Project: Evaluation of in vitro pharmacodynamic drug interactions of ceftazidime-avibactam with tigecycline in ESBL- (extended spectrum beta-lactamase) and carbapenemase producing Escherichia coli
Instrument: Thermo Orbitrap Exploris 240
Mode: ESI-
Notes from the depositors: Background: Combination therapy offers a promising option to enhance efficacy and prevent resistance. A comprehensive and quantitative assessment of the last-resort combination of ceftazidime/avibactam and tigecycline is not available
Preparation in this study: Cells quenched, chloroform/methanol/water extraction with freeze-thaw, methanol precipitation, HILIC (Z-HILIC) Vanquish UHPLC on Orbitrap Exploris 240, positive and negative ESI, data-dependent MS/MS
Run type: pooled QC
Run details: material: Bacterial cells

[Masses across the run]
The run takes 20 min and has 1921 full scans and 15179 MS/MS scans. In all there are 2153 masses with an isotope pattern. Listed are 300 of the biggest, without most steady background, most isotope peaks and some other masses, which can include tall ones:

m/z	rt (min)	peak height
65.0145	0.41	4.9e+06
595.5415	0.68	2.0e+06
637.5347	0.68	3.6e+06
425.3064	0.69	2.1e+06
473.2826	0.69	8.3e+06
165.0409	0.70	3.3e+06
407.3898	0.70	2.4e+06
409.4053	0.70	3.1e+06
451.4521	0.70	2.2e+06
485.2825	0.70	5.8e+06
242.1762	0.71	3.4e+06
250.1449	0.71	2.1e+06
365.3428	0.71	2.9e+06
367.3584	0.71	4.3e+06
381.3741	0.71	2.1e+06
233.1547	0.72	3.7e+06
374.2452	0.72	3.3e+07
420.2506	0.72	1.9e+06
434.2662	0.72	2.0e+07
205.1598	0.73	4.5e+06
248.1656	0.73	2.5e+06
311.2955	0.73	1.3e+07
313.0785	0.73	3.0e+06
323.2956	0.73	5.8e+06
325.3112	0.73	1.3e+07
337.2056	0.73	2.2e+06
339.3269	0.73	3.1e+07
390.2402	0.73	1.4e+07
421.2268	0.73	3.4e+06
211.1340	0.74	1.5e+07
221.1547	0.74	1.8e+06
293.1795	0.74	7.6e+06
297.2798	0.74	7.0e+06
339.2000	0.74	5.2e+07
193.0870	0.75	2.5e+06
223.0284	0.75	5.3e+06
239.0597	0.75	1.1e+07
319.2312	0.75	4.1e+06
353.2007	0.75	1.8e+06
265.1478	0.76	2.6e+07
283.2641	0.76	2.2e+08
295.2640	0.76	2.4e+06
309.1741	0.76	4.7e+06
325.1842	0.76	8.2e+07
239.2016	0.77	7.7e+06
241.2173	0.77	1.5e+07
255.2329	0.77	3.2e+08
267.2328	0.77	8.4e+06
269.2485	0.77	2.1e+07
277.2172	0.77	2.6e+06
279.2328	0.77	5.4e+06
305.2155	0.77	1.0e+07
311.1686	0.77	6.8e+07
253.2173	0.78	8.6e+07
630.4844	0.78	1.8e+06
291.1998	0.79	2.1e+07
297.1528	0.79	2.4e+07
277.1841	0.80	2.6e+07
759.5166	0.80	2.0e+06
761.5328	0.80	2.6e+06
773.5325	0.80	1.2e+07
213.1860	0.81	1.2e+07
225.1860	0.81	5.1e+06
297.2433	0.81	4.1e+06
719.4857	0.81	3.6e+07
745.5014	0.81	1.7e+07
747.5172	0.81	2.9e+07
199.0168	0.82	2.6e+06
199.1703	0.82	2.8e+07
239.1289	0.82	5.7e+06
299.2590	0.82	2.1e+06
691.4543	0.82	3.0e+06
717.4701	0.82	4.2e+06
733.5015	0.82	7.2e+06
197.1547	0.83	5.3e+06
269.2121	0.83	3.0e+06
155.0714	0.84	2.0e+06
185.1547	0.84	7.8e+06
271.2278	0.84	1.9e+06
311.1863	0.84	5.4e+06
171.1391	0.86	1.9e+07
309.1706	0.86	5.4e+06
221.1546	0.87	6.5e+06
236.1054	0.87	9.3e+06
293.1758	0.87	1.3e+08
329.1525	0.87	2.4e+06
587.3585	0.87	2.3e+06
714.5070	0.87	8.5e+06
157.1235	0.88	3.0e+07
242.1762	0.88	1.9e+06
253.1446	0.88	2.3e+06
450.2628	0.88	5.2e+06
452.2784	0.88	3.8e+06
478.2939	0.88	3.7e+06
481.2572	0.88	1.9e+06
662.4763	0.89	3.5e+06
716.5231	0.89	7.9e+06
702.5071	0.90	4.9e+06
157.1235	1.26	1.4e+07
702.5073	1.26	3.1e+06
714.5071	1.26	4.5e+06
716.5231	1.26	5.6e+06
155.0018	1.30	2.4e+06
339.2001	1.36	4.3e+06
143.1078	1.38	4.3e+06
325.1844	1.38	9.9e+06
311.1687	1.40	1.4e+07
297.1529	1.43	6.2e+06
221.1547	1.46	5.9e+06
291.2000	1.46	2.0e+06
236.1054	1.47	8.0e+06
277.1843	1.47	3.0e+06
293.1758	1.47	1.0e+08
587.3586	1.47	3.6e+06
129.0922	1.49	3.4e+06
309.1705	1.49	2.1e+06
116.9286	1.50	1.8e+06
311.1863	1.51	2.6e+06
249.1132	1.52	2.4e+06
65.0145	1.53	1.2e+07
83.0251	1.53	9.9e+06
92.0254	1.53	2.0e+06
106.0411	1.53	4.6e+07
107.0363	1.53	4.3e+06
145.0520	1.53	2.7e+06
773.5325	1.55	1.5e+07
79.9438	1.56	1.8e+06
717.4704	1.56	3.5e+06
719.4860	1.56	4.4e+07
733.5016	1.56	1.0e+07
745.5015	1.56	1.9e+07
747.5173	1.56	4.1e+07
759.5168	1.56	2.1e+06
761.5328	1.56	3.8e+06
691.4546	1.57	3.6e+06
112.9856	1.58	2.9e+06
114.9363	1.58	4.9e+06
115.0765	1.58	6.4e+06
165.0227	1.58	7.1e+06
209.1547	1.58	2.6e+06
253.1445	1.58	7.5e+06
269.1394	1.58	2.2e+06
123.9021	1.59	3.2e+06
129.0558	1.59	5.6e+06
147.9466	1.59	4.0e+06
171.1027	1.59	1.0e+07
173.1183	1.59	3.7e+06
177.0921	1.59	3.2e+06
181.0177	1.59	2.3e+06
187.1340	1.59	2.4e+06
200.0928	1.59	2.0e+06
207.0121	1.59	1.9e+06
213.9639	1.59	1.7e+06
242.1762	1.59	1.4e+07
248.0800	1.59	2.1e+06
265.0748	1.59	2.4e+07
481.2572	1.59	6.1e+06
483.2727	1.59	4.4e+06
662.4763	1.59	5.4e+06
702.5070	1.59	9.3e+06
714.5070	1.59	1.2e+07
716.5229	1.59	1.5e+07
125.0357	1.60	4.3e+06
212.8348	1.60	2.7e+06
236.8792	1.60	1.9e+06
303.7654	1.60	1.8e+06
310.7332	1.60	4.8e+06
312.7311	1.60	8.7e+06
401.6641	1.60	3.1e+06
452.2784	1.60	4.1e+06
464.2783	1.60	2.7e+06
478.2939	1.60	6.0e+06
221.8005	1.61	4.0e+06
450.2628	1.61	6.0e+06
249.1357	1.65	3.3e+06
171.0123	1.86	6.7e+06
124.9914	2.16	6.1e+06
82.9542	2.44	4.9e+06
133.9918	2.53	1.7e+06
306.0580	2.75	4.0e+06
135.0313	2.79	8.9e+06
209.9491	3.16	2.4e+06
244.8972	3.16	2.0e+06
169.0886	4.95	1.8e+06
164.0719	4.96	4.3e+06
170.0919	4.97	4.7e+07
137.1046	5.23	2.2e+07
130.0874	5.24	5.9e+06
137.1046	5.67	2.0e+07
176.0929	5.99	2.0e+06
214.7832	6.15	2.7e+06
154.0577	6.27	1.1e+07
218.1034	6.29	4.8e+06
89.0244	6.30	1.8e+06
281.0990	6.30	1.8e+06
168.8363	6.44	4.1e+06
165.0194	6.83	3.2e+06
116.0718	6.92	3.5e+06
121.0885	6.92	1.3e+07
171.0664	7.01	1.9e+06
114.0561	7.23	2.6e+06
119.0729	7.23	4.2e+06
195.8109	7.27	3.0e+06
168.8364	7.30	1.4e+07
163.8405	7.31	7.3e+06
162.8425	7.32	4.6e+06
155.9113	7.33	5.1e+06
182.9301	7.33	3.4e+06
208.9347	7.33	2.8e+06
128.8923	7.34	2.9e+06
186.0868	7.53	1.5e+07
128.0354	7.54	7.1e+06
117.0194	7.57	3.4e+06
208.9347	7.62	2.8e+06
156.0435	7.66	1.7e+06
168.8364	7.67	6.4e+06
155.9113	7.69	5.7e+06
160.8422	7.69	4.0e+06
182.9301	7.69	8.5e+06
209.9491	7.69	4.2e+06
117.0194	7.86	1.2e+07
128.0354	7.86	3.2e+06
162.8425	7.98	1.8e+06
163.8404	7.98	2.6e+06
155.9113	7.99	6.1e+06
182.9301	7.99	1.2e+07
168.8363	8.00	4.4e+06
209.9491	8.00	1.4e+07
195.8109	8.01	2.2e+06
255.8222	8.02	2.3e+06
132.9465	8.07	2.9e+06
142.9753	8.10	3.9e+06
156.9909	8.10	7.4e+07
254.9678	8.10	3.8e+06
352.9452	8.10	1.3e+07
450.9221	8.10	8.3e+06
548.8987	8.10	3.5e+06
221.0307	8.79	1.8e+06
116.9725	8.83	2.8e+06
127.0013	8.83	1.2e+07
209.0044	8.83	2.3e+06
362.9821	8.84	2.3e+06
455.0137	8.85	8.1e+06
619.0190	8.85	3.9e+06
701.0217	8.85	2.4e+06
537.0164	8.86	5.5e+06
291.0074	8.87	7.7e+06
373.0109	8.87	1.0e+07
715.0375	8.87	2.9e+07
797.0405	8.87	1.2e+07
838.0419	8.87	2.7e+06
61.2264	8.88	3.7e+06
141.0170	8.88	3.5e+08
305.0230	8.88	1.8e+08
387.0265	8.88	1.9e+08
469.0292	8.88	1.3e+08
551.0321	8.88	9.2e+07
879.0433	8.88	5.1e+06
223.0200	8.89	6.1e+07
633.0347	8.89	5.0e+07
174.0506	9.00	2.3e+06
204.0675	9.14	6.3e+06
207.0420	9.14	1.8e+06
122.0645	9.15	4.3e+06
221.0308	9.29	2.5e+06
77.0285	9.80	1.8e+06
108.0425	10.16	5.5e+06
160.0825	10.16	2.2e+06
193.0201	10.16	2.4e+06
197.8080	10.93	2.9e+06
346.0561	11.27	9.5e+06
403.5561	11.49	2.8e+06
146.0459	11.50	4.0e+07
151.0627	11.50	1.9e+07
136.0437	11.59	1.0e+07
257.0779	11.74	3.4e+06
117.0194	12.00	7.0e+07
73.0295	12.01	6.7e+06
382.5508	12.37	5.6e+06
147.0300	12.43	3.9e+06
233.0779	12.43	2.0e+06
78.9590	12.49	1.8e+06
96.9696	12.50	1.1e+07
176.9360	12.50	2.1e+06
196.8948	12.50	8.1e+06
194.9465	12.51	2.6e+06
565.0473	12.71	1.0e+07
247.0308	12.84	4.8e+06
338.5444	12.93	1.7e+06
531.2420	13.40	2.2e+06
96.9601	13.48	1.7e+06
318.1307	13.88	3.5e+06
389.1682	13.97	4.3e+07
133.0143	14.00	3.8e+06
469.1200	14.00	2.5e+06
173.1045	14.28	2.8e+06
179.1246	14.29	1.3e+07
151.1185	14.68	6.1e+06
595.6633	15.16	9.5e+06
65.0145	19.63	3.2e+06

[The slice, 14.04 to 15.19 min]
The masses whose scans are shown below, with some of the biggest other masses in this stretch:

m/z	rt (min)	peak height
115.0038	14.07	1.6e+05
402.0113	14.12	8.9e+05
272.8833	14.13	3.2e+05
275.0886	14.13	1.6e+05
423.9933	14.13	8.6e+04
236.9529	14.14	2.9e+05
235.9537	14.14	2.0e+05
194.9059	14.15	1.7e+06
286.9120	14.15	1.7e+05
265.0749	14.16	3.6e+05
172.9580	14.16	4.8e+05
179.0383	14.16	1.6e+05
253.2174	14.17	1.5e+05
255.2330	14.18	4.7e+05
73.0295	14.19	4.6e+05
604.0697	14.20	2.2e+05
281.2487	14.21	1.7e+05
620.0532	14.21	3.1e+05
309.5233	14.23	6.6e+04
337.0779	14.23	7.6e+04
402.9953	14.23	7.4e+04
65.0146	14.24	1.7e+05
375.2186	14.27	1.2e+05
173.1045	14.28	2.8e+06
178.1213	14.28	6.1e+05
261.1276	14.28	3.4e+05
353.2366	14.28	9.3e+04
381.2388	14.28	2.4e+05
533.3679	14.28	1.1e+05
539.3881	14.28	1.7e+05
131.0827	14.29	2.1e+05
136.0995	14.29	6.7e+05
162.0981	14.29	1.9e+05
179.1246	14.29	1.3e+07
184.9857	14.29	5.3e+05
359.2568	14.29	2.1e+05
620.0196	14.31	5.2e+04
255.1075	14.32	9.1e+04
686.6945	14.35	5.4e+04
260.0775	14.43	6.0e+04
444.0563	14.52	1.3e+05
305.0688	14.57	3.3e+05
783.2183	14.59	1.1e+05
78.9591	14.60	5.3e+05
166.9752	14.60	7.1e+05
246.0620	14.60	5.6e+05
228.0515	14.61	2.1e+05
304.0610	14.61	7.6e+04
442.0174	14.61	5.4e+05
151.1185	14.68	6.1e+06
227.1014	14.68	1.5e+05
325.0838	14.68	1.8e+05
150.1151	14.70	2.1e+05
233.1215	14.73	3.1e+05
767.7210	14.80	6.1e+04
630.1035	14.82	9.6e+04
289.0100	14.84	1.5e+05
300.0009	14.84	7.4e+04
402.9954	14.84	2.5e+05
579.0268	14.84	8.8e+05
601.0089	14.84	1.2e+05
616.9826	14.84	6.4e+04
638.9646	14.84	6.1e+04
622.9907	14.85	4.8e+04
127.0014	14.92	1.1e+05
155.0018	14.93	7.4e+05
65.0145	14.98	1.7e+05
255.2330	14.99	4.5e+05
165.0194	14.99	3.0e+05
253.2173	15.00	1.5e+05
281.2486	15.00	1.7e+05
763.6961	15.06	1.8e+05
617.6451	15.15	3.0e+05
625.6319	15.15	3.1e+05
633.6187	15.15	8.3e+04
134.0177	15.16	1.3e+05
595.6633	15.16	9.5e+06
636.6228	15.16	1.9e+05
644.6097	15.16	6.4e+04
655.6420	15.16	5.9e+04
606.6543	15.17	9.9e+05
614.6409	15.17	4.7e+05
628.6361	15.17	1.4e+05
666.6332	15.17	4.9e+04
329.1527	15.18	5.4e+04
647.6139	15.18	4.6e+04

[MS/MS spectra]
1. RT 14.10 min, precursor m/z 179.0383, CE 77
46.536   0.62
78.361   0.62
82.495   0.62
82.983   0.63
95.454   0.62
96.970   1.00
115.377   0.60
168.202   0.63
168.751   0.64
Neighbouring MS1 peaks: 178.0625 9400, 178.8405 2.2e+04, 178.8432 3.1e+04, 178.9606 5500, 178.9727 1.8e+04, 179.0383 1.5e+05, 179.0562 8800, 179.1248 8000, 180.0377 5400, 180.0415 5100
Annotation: Ion formula probably C6H11O4S-. This scan alone may not settle the call. Much of the strong signal is not assigned to this ion.

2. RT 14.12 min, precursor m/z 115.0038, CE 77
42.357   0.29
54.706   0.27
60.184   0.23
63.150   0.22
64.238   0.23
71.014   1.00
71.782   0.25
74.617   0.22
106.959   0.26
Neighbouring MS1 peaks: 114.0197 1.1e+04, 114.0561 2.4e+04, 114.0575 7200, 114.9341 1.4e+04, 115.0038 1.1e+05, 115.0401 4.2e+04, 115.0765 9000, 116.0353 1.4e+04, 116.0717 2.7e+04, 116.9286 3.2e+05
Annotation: Ion formula C4H3O4-; adduct and structure open. This scan alone may not settle the call. Much of the strong signal is not assigned to this ion.

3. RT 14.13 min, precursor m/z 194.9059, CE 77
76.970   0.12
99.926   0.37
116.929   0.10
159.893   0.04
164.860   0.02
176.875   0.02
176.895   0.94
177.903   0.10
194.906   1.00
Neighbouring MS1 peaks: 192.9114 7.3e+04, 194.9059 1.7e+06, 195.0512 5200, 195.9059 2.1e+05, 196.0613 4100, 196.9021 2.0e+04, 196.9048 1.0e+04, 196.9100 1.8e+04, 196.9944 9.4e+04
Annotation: Likely inorganic or metal-containing ion. Confidence 0.80.

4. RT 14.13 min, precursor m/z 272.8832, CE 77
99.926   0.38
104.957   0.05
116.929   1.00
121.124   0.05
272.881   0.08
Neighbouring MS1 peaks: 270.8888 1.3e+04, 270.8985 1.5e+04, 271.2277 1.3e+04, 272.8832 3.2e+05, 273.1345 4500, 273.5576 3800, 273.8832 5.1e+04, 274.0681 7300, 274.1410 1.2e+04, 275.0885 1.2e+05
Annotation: Likely inorganic or metal-containing ion. Confidence 0.65.

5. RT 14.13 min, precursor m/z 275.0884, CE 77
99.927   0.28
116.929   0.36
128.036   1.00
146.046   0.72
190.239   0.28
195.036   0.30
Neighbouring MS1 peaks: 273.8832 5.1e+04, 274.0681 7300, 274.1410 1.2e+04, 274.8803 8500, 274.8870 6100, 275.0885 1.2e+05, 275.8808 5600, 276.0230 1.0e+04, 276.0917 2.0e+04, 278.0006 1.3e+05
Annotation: Ion formula C10H15N2O7-; adduct and structure open. This scan alone may not settle the call. Confidence 0.97.
Peak formulas, by exact mass: 146.046 C5H8NO4- loss of C5H7NO3 | 128.036 C5H6NO3- loss of C5H9NO4

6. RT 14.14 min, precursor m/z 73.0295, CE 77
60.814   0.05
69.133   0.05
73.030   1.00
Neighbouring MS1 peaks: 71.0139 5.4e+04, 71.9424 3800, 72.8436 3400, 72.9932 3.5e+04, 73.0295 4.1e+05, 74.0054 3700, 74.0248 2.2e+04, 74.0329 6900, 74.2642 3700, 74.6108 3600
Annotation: Ion formula C3H5O2-; adduct and structure open. This scan alone may not settle the call.

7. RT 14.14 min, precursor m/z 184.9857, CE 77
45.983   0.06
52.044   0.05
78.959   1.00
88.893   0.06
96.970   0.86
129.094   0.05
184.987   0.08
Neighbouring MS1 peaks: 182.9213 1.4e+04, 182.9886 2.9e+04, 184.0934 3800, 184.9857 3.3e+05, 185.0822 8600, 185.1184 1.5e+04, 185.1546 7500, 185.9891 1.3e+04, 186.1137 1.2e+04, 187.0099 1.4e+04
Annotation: Tentatively 3-phosphoglyceric acid, O=C(O)C(O)COP(=O)(O)O (C3H7O7P, [M-H]-). Confidence 0.53.
Possible structures for C3H7O7P [M-H]- (probability): 3-phosphoglyceric acid, O=C(O)C(O)COP(=O)(O)O (53%) | 2-phosphoglyceric acid, O=C(O)C(CO)OP(=O)(O)O (20%) | none of these (27%)
Peak formulas, by exact mass: 184.987 C3H6O7P- precursor | 96.970 H2O4P- loss of C3H4O3 | 78.959 O3P- loss of C3H6O4

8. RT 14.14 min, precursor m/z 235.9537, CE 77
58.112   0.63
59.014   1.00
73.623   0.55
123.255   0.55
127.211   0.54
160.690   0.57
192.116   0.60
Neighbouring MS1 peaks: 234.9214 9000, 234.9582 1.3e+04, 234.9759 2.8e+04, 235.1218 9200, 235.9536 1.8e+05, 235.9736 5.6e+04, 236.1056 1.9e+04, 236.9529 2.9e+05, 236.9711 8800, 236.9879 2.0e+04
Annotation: Likely inorganic or metal-containing ion. This scan alone may not settle the call. Confidence 0.78.

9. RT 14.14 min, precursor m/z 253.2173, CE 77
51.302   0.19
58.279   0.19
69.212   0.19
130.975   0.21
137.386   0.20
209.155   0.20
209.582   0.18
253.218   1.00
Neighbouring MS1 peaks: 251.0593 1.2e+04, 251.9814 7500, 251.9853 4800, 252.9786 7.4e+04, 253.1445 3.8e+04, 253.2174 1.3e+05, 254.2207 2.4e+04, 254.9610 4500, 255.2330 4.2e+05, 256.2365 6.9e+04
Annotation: Ion formula C16H29O2-; adduct and structure open. This scan alone may not settle the call.

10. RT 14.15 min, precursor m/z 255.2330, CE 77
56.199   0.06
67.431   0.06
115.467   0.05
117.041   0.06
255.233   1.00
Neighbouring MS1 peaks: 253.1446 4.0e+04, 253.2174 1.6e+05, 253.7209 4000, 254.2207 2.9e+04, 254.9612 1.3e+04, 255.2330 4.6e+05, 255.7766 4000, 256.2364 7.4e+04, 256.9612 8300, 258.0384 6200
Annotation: Ion formula probably C16H31O2-. This scan alone may not settle the call.

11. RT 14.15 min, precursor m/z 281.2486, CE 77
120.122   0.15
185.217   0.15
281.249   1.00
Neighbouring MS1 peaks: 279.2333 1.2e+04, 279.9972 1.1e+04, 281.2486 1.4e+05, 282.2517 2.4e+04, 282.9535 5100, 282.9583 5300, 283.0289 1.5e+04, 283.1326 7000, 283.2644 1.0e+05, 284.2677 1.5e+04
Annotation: Ion formula C18H33O2-; adduct and structure open. This scan alone may not settle the call.

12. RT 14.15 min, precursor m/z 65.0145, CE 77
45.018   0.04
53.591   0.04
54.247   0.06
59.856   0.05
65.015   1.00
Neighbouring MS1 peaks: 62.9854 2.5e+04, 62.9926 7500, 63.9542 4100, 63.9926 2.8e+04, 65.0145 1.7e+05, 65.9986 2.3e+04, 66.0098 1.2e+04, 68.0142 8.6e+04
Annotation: Ion formula C3HN2-; adduct and structure open. This ion alone may not settle the call.

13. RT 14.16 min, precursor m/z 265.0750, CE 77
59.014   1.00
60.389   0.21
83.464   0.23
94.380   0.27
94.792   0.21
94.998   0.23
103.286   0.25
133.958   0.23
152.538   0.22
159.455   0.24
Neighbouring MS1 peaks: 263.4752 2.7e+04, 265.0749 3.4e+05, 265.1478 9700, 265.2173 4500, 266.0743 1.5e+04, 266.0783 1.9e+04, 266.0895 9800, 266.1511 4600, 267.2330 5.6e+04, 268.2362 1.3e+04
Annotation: Ion formula C10H17O6S-; adduct and structure open. This scan alone may not settle the call. Much of the strong signal is not assigned to this ion.

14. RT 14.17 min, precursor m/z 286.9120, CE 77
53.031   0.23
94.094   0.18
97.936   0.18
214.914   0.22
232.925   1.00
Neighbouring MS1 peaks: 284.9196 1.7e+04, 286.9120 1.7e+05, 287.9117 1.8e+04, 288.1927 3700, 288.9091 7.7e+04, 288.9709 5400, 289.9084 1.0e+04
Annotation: Likely inorganic or metal-containing ion. Confidence 0.65.

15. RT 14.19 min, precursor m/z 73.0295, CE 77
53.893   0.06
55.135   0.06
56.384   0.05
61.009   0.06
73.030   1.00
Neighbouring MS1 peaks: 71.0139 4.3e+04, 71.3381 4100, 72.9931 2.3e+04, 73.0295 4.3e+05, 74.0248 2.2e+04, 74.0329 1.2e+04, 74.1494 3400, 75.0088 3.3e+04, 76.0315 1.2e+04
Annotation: Ion formula C3H5O2-; adduct and structure open. This scan alone may not settle the call.

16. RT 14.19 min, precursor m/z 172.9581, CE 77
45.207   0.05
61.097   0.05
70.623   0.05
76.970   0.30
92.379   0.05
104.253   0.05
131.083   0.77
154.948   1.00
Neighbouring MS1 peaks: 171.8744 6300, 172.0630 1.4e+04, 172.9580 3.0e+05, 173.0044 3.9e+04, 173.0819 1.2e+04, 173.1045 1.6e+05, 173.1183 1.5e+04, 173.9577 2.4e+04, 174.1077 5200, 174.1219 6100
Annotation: Ion formula C2H5O5S2-; adduct and structure open. This scan alone may not settle the call. Confidence 0.92.
Peak formulas, by exact mass: 154.948 C2H3O4S2- loss of H2O | 76.970 CHO2S- loss of CH4O3S

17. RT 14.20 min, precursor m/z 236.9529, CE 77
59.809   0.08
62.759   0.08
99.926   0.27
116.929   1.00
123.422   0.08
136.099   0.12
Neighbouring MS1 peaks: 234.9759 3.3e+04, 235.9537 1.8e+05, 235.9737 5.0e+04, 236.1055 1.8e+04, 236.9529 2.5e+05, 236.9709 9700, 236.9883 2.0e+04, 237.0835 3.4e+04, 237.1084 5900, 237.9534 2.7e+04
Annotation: Likely inorganic or metal-containing ion. This scan alone may not settle the call. Confidence 0.78.

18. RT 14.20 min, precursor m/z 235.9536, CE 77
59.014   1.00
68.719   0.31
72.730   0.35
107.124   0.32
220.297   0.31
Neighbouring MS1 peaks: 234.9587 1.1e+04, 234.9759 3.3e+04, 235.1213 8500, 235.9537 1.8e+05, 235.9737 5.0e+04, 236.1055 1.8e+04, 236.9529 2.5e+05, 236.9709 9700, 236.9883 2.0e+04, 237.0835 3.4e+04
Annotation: Likely inorganic or metal-containing ion. This scan alone may not settle the call. Confidence 0.78.

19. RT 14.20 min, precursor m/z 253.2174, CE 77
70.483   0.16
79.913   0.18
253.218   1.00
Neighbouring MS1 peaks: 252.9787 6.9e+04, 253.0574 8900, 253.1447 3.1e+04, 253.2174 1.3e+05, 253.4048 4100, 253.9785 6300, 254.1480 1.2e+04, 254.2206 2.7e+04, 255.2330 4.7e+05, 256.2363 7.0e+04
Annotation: Ion formula probably C16H29O2-. This scan alone may not settle the call.

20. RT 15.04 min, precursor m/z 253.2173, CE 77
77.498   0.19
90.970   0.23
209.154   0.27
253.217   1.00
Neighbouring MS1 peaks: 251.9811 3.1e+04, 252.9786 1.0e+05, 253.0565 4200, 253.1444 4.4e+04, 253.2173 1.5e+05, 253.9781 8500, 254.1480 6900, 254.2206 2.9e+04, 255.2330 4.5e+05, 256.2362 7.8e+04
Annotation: Ion formula C16H29O2-; adduct and structure open. This scan alone may not settle the call. The spectrum may be mixed.

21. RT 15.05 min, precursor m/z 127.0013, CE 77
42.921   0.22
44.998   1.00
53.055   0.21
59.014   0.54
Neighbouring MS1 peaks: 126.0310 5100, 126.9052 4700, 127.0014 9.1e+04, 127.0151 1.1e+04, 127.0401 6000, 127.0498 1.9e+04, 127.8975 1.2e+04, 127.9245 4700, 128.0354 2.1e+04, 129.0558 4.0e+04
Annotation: Reads as salt cluster ion (C3H4O4Na-). This scan alone may not settle the call. Confidence 0.94.

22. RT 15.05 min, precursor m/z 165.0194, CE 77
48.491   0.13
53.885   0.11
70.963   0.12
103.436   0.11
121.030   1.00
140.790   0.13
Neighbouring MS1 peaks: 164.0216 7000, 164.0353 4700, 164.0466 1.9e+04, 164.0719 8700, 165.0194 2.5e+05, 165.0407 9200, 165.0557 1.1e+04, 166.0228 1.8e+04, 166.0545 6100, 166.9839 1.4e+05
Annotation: C8H5O4-; most likely C8H6O4 as [M-H]-. No structure assigned. This scan alone may not settle the call. Confidence 0.88.
Peak formulas, by exact mass: 121.030 C7H5O2- loss of CO2

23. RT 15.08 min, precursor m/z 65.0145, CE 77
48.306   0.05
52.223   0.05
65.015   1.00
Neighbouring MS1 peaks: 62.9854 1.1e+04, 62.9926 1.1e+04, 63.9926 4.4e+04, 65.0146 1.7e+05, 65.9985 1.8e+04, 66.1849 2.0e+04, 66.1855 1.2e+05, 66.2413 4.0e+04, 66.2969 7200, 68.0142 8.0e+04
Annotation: Ion formula C3HN2-; adduct and structure open. This scan alone may not settle the call.

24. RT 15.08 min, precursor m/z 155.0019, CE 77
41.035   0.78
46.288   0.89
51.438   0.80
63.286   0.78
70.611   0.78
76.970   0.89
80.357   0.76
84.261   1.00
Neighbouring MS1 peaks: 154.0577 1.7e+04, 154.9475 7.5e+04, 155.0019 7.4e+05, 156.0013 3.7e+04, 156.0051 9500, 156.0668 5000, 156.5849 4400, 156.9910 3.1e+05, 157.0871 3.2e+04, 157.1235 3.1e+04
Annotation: Ion formula C3H7O5S-; adduct and structure open. This scan alone may not settle the call. Much of the strong signal is not assigned to this ion.

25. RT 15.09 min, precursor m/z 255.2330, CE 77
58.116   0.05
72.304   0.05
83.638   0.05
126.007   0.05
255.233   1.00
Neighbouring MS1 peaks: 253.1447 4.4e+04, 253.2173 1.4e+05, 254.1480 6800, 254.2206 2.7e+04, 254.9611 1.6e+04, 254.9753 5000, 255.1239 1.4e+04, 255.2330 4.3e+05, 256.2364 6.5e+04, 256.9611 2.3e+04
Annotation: Ion formula probably C16H31O2-. This scan alone may not settle the call.

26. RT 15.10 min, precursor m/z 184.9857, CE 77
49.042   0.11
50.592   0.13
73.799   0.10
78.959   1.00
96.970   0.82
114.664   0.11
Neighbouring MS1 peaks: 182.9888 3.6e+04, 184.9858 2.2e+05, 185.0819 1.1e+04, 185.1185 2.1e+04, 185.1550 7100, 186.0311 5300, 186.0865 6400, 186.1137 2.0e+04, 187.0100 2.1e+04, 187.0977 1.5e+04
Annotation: C3H6O7P-; most likely C3H7O7P as [M-H]-. No structure assigned. Confidence 0.96.
Possible structures for C3H7O7P [M-H]- (probability): 3-phosphoglyceric acid, O=C(O)C(O)COP(=O)(O)O (41%) | 2-phosphoglyceric acid, O=C(O)C(CO)OP(=O)(O)O (27%) | (3-hydroperoxy-2-oxopropyl) dihydrogen phosphate, O=C(COO)COP(=O)(O)O (6%) | none of these (26%)
Peak formulas, by exact mass: 96.970 H2O4P- loss of C3H4O3 | 78.959 O3P- loss of C3H6O4

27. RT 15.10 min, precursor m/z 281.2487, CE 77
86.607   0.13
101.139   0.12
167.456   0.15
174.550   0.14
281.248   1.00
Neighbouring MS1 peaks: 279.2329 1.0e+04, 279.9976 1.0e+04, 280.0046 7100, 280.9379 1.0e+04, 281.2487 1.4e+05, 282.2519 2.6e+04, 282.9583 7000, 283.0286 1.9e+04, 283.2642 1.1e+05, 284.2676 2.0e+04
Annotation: Ion formula C18H33O2-; adduct and structure open. This scan alone may not settle the call.

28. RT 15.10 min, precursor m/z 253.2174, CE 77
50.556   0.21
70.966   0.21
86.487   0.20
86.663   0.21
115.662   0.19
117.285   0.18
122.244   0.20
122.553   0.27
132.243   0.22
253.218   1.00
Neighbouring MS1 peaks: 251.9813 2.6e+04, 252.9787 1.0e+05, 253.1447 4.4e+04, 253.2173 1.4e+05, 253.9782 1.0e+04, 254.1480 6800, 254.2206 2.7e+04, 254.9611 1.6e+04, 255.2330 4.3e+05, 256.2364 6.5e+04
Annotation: Ion formula C16H29O2-; adduct and structure open. This scan alone may not settle the call. Much of the strong signal is not assigned to this ion. The spectrum may be mixed.

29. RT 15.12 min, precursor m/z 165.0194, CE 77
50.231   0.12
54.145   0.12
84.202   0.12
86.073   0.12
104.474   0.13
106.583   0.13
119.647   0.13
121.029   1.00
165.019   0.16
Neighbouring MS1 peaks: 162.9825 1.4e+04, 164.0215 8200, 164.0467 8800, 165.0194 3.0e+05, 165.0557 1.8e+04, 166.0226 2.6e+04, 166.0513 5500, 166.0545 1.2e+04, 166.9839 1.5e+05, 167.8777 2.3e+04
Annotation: C8H5O4-; most likely C8H6O4 as [M-H]-. No structure assigned. This scan alone may not settle the call. Confidence 0.86.
Peak formulas, by exact mass: 165.019 C8H5O4- precursor | 121.029 C7H5O2- loss of CO2

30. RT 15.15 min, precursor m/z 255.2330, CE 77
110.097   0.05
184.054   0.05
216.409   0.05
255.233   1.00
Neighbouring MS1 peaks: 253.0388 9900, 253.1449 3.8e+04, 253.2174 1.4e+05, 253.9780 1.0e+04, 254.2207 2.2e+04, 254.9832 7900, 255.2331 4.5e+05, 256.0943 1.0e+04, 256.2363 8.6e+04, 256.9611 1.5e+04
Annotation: Ion formula C16H31O2-; adduct and structure open. This scan alone may not settle the call.

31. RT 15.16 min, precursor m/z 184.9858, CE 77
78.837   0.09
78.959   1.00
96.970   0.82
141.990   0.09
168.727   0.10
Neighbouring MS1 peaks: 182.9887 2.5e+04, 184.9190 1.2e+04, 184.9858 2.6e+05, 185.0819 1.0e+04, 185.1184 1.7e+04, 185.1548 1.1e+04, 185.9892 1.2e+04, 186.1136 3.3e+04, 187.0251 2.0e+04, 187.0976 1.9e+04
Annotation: Tentatively 3-phosphoglyceric acid, O=C(O)C(O)COP(=O)(O)O or a related isomer (C3H7O7P, [M-H]-). Confidence 0.52.
Possible structures for C3H7O7P [M-H]- (probability): 3-phosphoglyceric acid, O=C(O)C(O)COP(=O)(O)O (41%) | 2-phosphoglyceric acid, O=C(O)C(CO)OP(=O)(O)O (28%) | (3-hydroperoxy-2-oxopropyl) dihydrogen phosphate, O=C(COO)COP(=O)(O)O (6%) | none of these (25%)
Peak formulas, by exact mass: 96.970 H2O4P- loss of C3H4O3 | 78.959 O3P- loss of C3H6O4

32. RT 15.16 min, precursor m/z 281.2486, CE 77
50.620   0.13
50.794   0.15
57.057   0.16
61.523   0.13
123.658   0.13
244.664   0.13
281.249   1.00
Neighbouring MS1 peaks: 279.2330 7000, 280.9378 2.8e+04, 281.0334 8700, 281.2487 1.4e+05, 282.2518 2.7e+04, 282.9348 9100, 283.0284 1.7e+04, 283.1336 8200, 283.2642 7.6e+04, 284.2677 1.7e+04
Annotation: Ion formula probably C18H33O2-. This scan alone may not settle the call.

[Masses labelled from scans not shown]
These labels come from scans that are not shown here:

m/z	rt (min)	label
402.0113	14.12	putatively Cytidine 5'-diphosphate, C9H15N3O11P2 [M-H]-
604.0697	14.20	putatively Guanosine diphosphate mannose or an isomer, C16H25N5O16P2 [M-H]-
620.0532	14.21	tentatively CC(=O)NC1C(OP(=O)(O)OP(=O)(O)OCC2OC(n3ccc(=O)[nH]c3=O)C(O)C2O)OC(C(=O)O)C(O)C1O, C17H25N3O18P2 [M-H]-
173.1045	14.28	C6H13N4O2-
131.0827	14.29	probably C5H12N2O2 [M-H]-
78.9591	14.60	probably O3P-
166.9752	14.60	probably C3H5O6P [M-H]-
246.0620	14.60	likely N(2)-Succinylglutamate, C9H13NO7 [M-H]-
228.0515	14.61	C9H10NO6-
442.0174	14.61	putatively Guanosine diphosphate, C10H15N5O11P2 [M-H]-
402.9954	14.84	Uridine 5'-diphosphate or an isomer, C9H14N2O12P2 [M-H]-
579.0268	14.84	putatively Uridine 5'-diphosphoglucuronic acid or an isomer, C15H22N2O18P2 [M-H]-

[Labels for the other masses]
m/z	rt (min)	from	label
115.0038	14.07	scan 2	probably C4H3O4- (the spectrum may be mixed)
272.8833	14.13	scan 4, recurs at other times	probably an inorganic or metal-containing ion (perhaps background, or a peak's tail)
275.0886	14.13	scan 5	probably C10H15N2O7-
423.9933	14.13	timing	probably [M+Na-2H]- of the molecule that gives 402.0113 (putatively Cytidine 5'-diphosphate)
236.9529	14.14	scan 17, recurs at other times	probably an inorganic or metal-containing ion (perhaps background, or a peak's tail)
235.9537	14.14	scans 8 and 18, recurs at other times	probably an inorganic or metal-containing ion (perhaps background, or a peak's tail)
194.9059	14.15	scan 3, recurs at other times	probably an inorganic or metal-containing ion (perhaps background, or a peak's tail)
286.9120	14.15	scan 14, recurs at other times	probably an inorganic or metal-containing ion (perhaps background, or a peak's tail)
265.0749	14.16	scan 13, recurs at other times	probably C10H17O6S- (the spectrum may be mixed) (perhaps background, or a peak's tail)
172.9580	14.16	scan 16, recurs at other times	probably C2H5O5S2- (perhaps background, or a peak's tail)
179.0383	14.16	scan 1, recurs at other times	tentatively C6H11O4S- (the spectrum may be mixed) (perhaps background, or a peak's tail)
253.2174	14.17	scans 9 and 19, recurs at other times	probably C16H29O2- (perhaps background, or a peak's tail)
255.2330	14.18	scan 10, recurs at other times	tentatively C16H31O2- (perhaps background, or a peak's tail)
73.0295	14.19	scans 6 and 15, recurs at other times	probably C3H5O2- (perhaps background, or a peak's tail)
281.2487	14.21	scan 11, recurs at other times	probably C18H33O2- (perhaps background, or a peak's tail)
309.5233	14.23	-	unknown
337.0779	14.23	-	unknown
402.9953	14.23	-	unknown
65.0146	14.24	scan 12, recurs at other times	probably C3HN2- (perhaps background, or a peak's tail)
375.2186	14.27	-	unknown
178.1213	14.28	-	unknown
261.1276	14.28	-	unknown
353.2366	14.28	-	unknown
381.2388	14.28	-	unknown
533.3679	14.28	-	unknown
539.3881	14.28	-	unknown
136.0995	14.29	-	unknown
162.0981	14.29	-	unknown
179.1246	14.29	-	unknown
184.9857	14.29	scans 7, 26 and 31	tentatively 3-phosphoglyceric acid, C3H7O7P [M-H]-
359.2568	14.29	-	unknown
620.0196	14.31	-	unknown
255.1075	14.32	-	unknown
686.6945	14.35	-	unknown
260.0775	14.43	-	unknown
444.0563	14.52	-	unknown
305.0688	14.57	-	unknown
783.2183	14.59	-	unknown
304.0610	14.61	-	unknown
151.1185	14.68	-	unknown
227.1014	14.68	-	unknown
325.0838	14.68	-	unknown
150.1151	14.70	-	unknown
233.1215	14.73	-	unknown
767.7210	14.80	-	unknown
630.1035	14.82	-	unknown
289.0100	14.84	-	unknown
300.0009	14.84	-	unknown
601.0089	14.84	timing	probably [M+Na-2H]- of the molecule that gives 579.0268 (putatively Uridine 5'-diphosphoglucuronic acid or an isomer)
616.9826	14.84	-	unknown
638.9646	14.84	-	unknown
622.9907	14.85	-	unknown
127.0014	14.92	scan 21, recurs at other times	probably a salt cluster ion (perhaps background, or a peak's tail)
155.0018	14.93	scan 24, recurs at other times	probably C3H7O5S- (the spectrum may be mixed) (perhaps background, or a peak's tail)
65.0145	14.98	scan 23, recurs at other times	probably C3HN2- (perhaps background, or a peak's tail)
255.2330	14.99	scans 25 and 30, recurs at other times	tentatively C16H31O2- (perhaps background, or a peak's tail)
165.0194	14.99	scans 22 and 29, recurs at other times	probably C8H6O4 [M-H]- (perhaps background, or a peak's tail)
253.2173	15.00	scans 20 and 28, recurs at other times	probably C16H29O2- (the spectrum may be mixed) (perhaps background, or a peak's tail)
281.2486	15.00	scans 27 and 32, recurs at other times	probably C18H33O2- (perhaps background, or a peak's tail)
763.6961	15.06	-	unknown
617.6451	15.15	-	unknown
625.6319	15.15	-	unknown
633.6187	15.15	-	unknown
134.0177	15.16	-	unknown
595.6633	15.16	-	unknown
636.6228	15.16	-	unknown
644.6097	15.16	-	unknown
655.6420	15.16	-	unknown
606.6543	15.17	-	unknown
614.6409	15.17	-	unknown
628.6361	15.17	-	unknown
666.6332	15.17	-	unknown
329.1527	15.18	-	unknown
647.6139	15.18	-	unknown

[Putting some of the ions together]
- At 14.12 min, 2 masses probably come from one molecule, putatively Cytidine 5'-diphosphate (C9H15N3O11P2): 402.0113 [M-H]- and 423.9933 [M+Na-2H]-.
- At 14.84 min, 2 masses probably come from one molecule, putatively Uridine 5'-diphosphoglucuronic acid or an isomer (C15H22N2O18P2): 579.0268 [M-H]- and 601.0089 [M+Na-2H]-.